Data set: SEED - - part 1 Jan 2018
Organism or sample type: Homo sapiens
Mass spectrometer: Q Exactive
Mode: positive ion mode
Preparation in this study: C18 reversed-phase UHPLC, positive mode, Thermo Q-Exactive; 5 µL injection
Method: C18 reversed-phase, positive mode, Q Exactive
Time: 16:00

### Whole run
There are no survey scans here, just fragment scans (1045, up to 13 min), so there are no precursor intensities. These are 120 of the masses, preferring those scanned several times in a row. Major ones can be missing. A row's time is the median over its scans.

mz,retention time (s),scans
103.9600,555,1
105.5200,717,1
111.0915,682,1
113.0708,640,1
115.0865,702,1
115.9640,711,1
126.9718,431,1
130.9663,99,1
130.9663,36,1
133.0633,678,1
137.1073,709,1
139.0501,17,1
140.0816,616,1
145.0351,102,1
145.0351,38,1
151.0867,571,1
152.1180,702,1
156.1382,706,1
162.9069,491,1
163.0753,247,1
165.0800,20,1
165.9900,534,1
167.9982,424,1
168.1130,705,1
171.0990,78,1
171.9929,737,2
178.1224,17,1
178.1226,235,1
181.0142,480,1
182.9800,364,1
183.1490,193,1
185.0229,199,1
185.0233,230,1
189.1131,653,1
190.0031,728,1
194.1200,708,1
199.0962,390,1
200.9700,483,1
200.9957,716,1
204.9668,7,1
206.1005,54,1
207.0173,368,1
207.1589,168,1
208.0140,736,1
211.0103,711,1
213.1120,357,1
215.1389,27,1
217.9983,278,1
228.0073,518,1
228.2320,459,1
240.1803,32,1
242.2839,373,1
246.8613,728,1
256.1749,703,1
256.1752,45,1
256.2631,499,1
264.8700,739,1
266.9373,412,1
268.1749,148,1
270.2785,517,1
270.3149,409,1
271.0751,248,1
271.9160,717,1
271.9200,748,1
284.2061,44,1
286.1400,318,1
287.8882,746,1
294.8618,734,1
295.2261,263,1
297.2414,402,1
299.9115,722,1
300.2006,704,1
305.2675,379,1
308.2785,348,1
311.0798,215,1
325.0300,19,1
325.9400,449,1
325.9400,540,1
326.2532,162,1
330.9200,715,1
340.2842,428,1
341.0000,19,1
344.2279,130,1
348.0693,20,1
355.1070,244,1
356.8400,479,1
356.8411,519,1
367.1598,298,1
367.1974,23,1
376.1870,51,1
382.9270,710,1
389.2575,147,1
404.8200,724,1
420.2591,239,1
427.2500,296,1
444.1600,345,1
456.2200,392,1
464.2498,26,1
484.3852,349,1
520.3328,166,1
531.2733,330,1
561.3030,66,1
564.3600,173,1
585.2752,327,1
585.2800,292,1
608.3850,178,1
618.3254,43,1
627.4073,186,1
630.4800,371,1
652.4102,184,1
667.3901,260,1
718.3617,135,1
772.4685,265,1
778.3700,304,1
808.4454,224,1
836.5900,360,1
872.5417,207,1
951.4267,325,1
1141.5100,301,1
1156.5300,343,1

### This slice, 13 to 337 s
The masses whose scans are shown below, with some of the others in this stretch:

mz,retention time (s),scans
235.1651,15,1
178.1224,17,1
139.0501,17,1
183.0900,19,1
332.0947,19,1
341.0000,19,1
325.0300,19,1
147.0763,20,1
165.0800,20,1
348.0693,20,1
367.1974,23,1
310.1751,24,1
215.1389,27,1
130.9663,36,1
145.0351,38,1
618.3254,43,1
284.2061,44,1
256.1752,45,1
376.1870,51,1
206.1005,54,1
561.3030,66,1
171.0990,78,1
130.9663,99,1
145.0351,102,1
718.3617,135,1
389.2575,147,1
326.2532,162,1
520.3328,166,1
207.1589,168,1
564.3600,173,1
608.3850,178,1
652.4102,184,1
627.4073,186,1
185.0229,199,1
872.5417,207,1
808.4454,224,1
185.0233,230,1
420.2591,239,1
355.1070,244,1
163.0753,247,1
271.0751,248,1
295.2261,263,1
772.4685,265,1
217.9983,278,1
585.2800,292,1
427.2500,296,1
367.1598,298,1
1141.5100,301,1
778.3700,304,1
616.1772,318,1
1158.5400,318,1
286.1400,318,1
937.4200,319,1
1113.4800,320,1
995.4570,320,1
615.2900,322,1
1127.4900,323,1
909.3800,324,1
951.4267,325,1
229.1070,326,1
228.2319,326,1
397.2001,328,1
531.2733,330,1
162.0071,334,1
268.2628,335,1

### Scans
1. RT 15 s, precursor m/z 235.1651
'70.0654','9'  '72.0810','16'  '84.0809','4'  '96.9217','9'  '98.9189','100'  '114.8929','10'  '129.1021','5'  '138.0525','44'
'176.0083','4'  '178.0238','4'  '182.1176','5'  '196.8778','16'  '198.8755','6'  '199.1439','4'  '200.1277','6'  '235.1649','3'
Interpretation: Tentative composition C10H23N2O4+. Some main peaks are unassigned, so the spectrum may be mixed.

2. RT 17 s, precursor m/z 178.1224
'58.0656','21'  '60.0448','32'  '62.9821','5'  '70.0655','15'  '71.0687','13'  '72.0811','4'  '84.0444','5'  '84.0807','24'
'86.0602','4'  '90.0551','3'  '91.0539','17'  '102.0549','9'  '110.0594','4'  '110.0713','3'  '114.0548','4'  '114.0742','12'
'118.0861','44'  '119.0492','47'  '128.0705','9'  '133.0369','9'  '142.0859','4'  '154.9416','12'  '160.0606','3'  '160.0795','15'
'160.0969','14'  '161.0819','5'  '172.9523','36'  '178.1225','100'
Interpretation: Likely formula C11H15NO ([M+H]+, ion C11H16NO+).

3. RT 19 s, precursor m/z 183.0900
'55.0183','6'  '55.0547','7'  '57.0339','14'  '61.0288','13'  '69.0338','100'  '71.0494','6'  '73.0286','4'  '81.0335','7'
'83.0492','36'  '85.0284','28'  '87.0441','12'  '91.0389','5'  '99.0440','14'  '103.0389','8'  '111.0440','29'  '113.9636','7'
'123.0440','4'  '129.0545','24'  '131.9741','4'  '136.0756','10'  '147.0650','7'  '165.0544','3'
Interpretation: Fragments with one fitting formula: 136.0756 C8H10NO+, 129.0545 C6H9O3+, 111.0440 C6H7O2+, 61.0288 C2H5O2+, 55.0547 C4H7+.

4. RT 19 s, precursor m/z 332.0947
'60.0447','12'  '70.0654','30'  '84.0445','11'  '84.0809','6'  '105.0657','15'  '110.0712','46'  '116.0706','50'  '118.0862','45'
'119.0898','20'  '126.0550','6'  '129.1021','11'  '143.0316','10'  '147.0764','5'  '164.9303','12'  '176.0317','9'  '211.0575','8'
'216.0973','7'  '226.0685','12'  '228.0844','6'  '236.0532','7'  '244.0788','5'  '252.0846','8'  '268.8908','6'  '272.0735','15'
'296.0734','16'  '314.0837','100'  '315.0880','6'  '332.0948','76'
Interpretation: [M+Na]+ of C11H19NO9; probably N-acetylneuraminate, CC(=O)NC1C(O)CC(O)(C(=O)O)OC1C(O)C(O)CO or a near isomer. (p = 0.75).
Assigned peaks:
332.0948 = C11H19NNaO9+ (precursor)
314.0837 = C11H17NNaO8+ loss of H2O
272.0735 = C9H15NNaO7+ loss of C2H4O2
252.0846 = C10H15NNaO5+ loss of CH4O4
244.0788 = C8H15NNaO6+ loss of C3H4O3
228.0844 = C8H15NNaO5+
226.0685 = C8H13NNaO5+
211.0575 = C8H12NaO5+
143.0316 = C4H8NaO4+
126.0550 = C6H8NO2+
118.0862 = C5H12NO2+
116.0706 = C5H10NO2+
84.0809 = C5H10N+
84.0445 = C4H6NO+
70.0654 = C4H8N+
60.0447 = C2H6NO+
Ranked candidates for C11H19NO9 [M+Na]+:
0.24 N-acetylneuraminate, CC(=O)NC1C(O)CC(O)(C(=O)O)OC1C(O)C(O)CO
0.08 CC(=O)N(O)C1C(O)CC(O)(C(=O)O)OC1CC(O)CO
0.08 CC(=O)NC1C(O)CC(O)(C(=O)O)OC(C(O)CO)C1O
0.05 CC(=O)NC(O)(CC(=O)C(=O)O)CC(O)C(O)C(O)CO
0.04 CC(=O)NC1C(O)CC(O)(C(=O)O)OC(CO)C(O)C1O
0.51 other

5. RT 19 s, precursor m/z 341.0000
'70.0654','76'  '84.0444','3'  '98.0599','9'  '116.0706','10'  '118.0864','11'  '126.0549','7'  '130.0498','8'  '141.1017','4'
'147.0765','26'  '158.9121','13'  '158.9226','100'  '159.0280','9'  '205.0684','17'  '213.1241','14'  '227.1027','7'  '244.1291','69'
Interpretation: Fragments with one fitting formula: 130.0498 C5H8NO3+, 126.0549 C6H8NO2+, 118.0864 C5H12NO2+, 116.0706 C5H10NO2+, 98.0599 C5H8NO+, 70.0654 C4H8N+.

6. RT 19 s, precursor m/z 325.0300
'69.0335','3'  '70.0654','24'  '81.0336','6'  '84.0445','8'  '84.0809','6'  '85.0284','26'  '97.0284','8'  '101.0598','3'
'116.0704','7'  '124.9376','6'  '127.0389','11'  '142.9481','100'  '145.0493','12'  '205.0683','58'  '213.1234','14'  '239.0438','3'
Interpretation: Fragments with one fitting formula: 127.0389 C6H7O3+, 116.0704 C5H10NO2+, 97.0284 C5H5O2+, 85.0284 C4H5O2+, 84.0809 C5H10N+, 84.0445 C4H6NO+, 81.0336 C5H5O+, 70.0654 C4H8N+.

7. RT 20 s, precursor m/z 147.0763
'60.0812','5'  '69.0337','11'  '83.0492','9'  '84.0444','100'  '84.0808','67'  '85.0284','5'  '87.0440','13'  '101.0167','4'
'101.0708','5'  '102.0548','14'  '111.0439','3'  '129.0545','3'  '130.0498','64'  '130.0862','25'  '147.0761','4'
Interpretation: Composition C5H11N2O3+; not identified further. (p = 1.00). Likely class: Carboxylic acids and derivatives.
Assigned peaks:
147.0761 = C5H11N2O3+ (precursor)
130.0498 = C5H8NO3+ loss of NH3
102.0548 = C4H8NO2+ loss of CH3NO
101.0708 = C4H9N2O+ loss of CH2O2
87.0440 = C4H7O2+ loss of CH4N2O
85.0284 = C4H5O2+ loss of CH6N2O
84.0444 = C4H6NO+ loss of CH5NO2
69.0337 = C4H5O+ loss of CH6N2O2
60.0812 = C3H10N+ loss of C2HNO3

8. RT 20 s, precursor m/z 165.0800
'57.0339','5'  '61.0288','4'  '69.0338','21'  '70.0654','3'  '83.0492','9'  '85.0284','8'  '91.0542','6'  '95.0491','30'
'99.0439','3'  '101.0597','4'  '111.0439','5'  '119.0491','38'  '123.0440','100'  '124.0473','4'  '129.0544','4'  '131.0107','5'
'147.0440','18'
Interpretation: Fragments with one fitting formula: 123.0440 C7H7O2+, 95.0491 C6H7O+, 91.0542 C7H7+, 57.0339 C3H5O+.

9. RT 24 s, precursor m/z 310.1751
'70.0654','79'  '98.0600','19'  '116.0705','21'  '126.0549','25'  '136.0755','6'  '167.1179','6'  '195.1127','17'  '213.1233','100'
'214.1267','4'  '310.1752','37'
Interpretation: [M+H]+ of C15H23N3O4; probably Pro-Pro-Pro, O=C(O)C1CCCN1C(=O)C1CCCN1C(=O)C1CCCN1 or a near isomer. (p = 0.79). Likely class: Polypeptides.
Assigned peaks:
310.1752 = C15H24N3O4+ (precursor)
213.1233 = C10H17N2O3+ loss of C5H7NO
195.1127 = C10H15N2O2+
167.1179 = C9H15N2O+
136.0755 = C8H10NO+
126.0549 = C6H8NO2+
116.0705 = C5H10NO2+
98.0600 = C5H8NO+
70.0654 = C4H8N+

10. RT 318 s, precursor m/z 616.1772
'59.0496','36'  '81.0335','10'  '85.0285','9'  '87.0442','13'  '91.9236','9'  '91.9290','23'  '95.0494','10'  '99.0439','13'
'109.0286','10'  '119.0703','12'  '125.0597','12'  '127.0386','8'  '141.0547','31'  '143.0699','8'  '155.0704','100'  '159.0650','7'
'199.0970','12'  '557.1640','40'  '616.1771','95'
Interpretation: Fragments with one fitting formula: 155.0704 C8H11O3+, 143.0699 C7H11O3+, 141.0547 C7H9O3+, 125.0597 C7H9O2+, 119.0703 C5H11O3+, 109.0286 C6H5O2+, 99.0439 C5H7O2+, 95.0494 C6H7O+, 87.0442 C4H7O2+, 85.0285 C4H5O2+, 81.0335 C5H5O+, 59.0496 C3H7O+. Formula candidates: C28H30N3O13+, score 0.26.

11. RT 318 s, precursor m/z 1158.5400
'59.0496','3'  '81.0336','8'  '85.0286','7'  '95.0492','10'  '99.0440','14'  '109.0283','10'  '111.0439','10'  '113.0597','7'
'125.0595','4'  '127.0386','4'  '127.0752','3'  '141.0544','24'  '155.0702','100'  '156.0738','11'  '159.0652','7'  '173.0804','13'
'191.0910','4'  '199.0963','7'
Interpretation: Tentative composition C48H88NO30+. (p = 0.58).
Assigned peaks:
199.0963 = C10H15O4+
173.0804 = C8H13O4+
159.0652 = C7H11O4+
155.0702 = C8H11O3+
141.0544 = C7H9O3+
125.0595 = C7H9O2+
113.0597 = C6H9O2+
111.0439 = C6H7O2+
109.0283 = C6H5O2+
99.0440 = C5H7O2+
95.0492 = C6H7O+
85.0286 = C4H5O2+
81.0336 = C5H5O+

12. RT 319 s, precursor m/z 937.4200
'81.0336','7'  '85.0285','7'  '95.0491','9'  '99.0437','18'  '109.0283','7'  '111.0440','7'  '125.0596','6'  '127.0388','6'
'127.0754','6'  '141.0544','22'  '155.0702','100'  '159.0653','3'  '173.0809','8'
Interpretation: Fragments with one fitting formula: 173.0809 C8H13O4+, 155.0702 C8H11O3+, 141.0544 C7H9O3+, 127.0754 C7H11O2+, 127.0388 C6H7O3+, 125.0596 C7H9O2+, 111.0440 C6H7O2+, 109.0283 C6H5O2+, 99.0437 C5H7O2+, 95.0491 C6H7O+, 85.0285 C4H5O2+, 81.0336 C5H5O+.

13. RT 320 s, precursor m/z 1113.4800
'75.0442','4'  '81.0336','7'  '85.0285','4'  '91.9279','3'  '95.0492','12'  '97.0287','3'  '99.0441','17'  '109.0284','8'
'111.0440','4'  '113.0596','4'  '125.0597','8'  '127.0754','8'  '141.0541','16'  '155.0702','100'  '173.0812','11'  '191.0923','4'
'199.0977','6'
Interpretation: Tentative composition C46H81O30+. This ion alone may not settle the call. (p = 0.69).
Assigned peaks:
191.0923 = C8H15O5+
173.0812 = C8H13O4+
155.0702 = C8H11O3+
141.0541 = C7H9O3+
127.0754 = C7H11O2+
125.0597 = C7H9O2+
109.0284 = C6H5O2+
99.0441 = C5H7O2+
95.0492 = C6H7O+
81.0336 = C5H5O+

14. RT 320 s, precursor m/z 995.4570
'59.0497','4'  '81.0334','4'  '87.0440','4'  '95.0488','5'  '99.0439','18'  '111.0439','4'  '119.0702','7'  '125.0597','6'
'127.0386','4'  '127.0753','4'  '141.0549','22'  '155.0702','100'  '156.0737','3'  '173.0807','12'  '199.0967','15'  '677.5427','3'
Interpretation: Fragments with one fitting formula: 155.0702 C8H11O3+, 141.0549 C7H9O3+, 125.0597 C7H9O2+, 119.0702 C5H11O3+, 99.0439 C5H7O2+, 95.0488 C6H7O+.

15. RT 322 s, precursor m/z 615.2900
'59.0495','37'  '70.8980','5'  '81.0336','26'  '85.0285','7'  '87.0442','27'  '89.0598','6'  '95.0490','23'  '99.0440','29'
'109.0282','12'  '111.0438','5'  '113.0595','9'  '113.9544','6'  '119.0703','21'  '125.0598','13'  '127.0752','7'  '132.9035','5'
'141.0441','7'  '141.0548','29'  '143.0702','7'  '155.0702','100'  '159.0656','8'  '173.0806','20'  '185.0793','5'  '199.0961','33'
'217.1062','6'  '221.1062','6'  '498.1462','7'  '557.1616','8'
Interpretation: Fragments with one fitting formula: 155.0702 C8H11O3+, 143.0702 C7H11O3+, 141.0548 C7H9O3+, 141.0441 C9H5N2+, 127.0752 C7H11O2+, 125.0598 C7H9O2+, 119.0703 C5H11O3+, 113.0595 C6H9O2+, 111.0438 C6H7O2+, 109.0282 C6H5O2+, 99.0440 C5H7O2+, 95.0490 C6H7O+, 89.0598 C4H9O2+, 87.0442 C4H7O2+, 85.0285 C4H5O2+, 81.0336 C5H5O+, 59.0495 C3H7O+. Formula candidates: C32H43N2O10+, score 0.15.

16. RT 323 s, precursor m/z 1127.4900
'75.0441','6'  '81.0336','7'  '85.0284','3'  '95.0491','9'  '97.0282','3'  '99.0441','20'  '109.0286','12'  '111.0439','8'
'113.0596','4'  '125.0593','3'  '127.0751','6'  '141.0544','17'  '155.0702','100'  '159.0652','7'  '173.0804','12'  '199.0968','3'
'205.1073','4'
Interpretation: Tentatively Demethyl chromomycin A4, COC(C(=O)C(O)C(C)O)C1Cc2cc3cc(OC4CC(OC5CC(O)C(OC)C(C)O5)C(OC(C)=O)C(C)O4)c(C)c(O)c3c(O)c2C(=O)C1OC1CC(OC2CC(OC3CC(C)(O)C(O)C(C)O3)C(O)C(C)O2)C(O)CO1 or a related isomer (C54H78O25, [M+H]+). (p = 0.51).
Assigned peaks:
173.0804 = C8H13O4+
159.0652 = C7H11O4+
155.0702 = C8H11O3+
141.0544 = C7H9O3+
127.0751 = C7H11O2+
111.0439 = C6H7O2+
109.0286 = C6H5O2+
99.0441 = C5H7O2+
95.0491 = C6H7O+
81.0336 = C5H5O+
75.0441 = C3H7O2+

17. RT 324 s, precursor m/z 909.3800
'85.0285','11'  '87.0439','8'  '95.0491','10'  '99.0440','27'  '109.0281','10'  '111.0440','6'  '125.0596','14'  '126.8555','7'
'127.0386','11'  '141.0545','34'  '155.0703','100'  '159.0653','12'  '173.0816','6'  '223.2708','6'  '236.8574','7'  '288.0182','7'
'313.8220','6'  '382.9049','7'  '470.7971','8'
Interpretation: Fragments with one fitting formula: 159.0653 C7H11O4+, 155.0703 C8H11O3+, 141.0545 C7H9O3+, 125.0596 C7H9O2+, 111.0440 C6H7O2+, 109.0281 C6H5O2+, 99.0440 C5H7O2+, 95.0491 C6H7O+, 87.0439 C4H7O2+, 85.0285 C4H5O2+.

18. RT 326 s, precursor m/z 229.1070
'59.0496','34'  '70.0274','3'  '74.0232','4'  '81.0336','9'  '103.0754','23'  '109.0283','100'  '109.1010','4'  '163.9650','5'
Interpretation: [M+H]+ of C11H16O5, probably 5-[2-(2-methoxyethoxy)ethoxymethyl]furan-2-carbaldehyde, COCCOCCOCc1ccc(C=O)o1. (p = 0.76).
Assigned peaks:
109.0283 = C6H5O2+ (*Cc1ccc(C=O)o1)
103.0754 = C5H11O2+
81.0336 = C5H5O+
59.0496 = C3H7O+
Ranked candidates for C11H16O5 [M+H]+:
0.76 5-[2-(2-methoxyethoxy)ethoxymethyl]furan-2-carbaldehyde, COCCOCCOCc1ccc(C=O)o1
0.24 other

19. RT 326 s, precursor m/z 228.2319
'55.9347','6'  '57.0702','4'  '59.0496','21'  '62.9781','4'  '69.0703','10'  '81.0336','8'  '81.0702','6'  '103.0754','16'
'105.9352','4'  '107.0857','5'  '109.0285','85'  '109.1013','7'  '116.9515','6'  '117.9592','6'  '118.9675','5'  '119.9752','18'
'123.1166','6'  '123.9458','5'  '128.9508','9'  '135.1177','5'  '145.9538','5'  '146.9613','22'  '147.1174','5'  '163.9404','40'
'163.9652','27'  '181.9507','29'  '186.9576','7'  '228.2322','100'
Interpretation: Reads as inorganic or metal-containing ion. (p = 0.80)

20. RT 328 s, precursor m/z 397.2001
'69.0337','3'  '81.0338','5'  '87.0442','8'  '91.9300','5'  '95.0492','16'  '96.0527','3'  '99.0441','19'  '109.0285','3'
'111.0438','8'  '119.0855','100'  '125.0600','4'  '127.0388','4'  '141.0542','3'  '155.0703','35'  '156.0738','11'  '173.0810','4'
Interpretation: Formula candidates: C24H29O5+, score 0.78. Under C24H29O5+: fragment formulas: 173.0810 C8H13O4+, 155.0703 C8H11O3+, 119.0855 C9H11+, 111.0438 C6H7O2+, 99.0441 C5H7O2+, 95.0492 C6H7O+, 87.0442 C4H7O2+, 81.0338 C5H5O+.

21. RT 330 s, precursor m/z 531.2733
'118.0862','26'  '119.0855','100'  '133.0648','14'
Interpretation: Fragments with one fitting formula: 119.0855 C9H11+, 118.0862 C5H12NO2+. Formula candidates: C25H43N2O8S+, score 0.24.

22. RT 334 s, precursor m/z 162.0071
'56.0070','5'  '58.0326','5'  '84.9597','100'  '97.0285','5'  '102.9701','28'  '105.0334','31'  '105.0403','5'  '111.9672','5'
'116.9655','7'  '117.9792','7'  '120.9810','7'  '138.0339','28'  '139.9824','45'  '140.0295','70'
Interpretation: Reads as inorganic or metal-containing ion. This scan alone may not settle the call. (p = 0.78)

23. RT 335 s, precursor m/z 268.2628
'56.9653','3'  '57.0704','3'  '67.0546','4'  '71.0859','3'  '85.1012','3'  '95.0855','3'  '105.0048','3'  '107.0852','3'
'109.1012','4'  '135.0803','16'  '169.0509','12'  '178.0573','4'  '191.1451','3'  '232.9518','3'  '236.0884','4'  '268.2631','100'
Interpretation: Tentative composition C17H34NO+.

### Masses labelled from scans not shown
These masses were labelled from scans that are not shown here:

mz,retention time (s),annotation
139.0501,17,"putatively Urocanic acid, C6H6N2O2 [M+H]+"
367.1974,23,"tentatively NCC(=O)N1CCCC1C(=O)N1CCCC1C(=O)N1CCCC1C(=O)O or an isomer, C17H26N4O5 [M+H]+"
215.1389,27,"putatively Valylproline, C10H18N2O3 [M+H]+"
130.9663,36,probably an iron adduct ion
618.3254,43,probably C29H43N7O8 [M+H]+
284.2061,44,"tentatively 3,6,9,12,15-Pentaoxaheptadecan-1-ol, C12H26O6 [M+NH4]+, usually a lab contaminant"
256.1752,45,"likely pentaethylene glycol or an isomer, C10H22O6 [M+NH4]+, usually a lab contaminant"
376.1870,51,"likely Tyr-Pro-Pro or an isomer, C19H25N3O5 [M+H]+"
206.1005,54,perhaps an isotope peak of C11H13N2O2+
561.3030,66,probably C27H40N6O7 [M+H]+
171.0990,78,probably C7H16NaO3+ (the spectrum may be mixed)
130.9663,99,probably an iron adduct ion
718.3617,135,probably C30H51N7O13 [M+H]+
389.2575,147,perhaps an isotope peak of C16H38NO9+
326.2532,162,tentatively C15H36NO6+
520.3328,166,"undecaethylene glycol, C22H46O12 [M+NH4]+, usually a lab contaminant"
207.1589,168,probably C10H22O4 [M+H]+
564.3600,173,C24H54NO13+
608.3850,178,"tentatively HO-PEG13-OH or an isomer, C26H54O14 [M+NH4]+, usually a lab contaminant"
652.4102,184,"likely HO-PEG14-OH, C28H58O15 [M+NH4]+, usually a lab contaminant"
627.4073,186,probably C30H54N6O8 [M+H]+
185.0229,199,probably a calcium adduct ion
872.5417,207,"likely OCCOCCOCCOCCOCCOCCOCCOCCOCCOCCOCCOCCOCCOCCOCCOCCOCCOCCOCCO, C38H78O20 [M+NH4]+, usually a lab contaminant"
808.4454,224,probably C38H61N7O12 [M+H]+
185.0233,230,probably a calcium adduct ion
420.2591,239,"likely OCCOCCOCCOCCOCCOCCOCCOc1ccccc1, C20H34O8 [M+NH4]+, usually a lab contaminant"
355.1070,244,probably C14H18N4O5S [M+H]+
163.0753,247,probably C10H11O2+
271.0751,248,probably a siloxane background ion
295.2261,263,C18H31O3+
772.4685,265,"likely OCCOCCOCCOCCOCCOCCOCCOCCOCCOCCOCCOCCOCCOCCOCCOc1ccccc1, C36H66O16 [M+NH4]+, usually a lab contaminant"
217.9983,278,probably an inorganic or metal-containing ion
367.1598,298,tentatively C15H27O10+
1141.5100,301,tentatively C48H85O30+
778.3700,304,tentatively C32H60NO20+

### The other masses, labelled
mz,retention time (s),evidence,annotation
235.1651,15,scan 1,tentatively C10H23N2O4+ (the spectrum may be mixed)
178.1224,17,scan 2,probably C11H15NO [M+H]+
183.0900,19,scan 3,not assigned
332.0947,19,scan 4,"likely N-acetylneuraminate or an isomer, C11H19NO9 [M+Na]+"
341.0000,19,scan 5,not assigned
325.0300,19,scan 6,not assigned
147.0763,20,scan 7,C5H11N2O3+
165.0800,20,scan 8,not assigned
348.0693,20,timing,probably [M+K]+ of the molecule that gives 332.0947 (likely N-acetylneuraminate or an isomer)
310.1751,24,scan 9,"likely Pro-Pro-Pro or an isomer, C15H23N3O4 [M+H]+"
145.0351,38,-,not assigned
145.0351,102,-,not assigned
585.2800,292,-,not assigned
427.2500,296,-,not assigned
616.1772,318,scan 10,not assigned
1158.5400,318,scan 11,tentatively C48H88NO30+
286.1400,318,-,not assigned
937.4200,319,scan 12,not assigned
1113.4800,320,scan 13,tentatively C46H81O30+
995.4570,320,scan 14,not assigned
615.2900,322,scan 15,not assigned
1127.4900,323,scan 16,"tentatively Demethyl chromomycin A4 or an isomer, C54H78O25 [M+H]+"
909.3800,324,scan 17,not assigned
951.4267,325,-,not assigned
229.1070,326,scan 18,"likely 5-[2-(2-methoxyethoxy)ethoxymethyl]furan-2-carbaldehyde, C11H16O5 [M+H]+"
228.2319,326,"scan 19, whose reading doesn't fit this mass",not assigned
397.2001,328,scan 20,not assigned
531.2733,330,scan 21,not assigned
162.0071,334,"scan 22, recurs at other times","probably an inorganic or metal-containing ion (perhaps background, or a peak's tail)"
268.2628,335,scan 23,tentatively C17H34NO+

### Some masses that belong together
- At 19 s, 2 masses probably come from one molecule, likely N-acetylneuraminate or an isomer (C11H19NO9): 332.0947 [M+Na]+ and 348.0693 [M+K]+.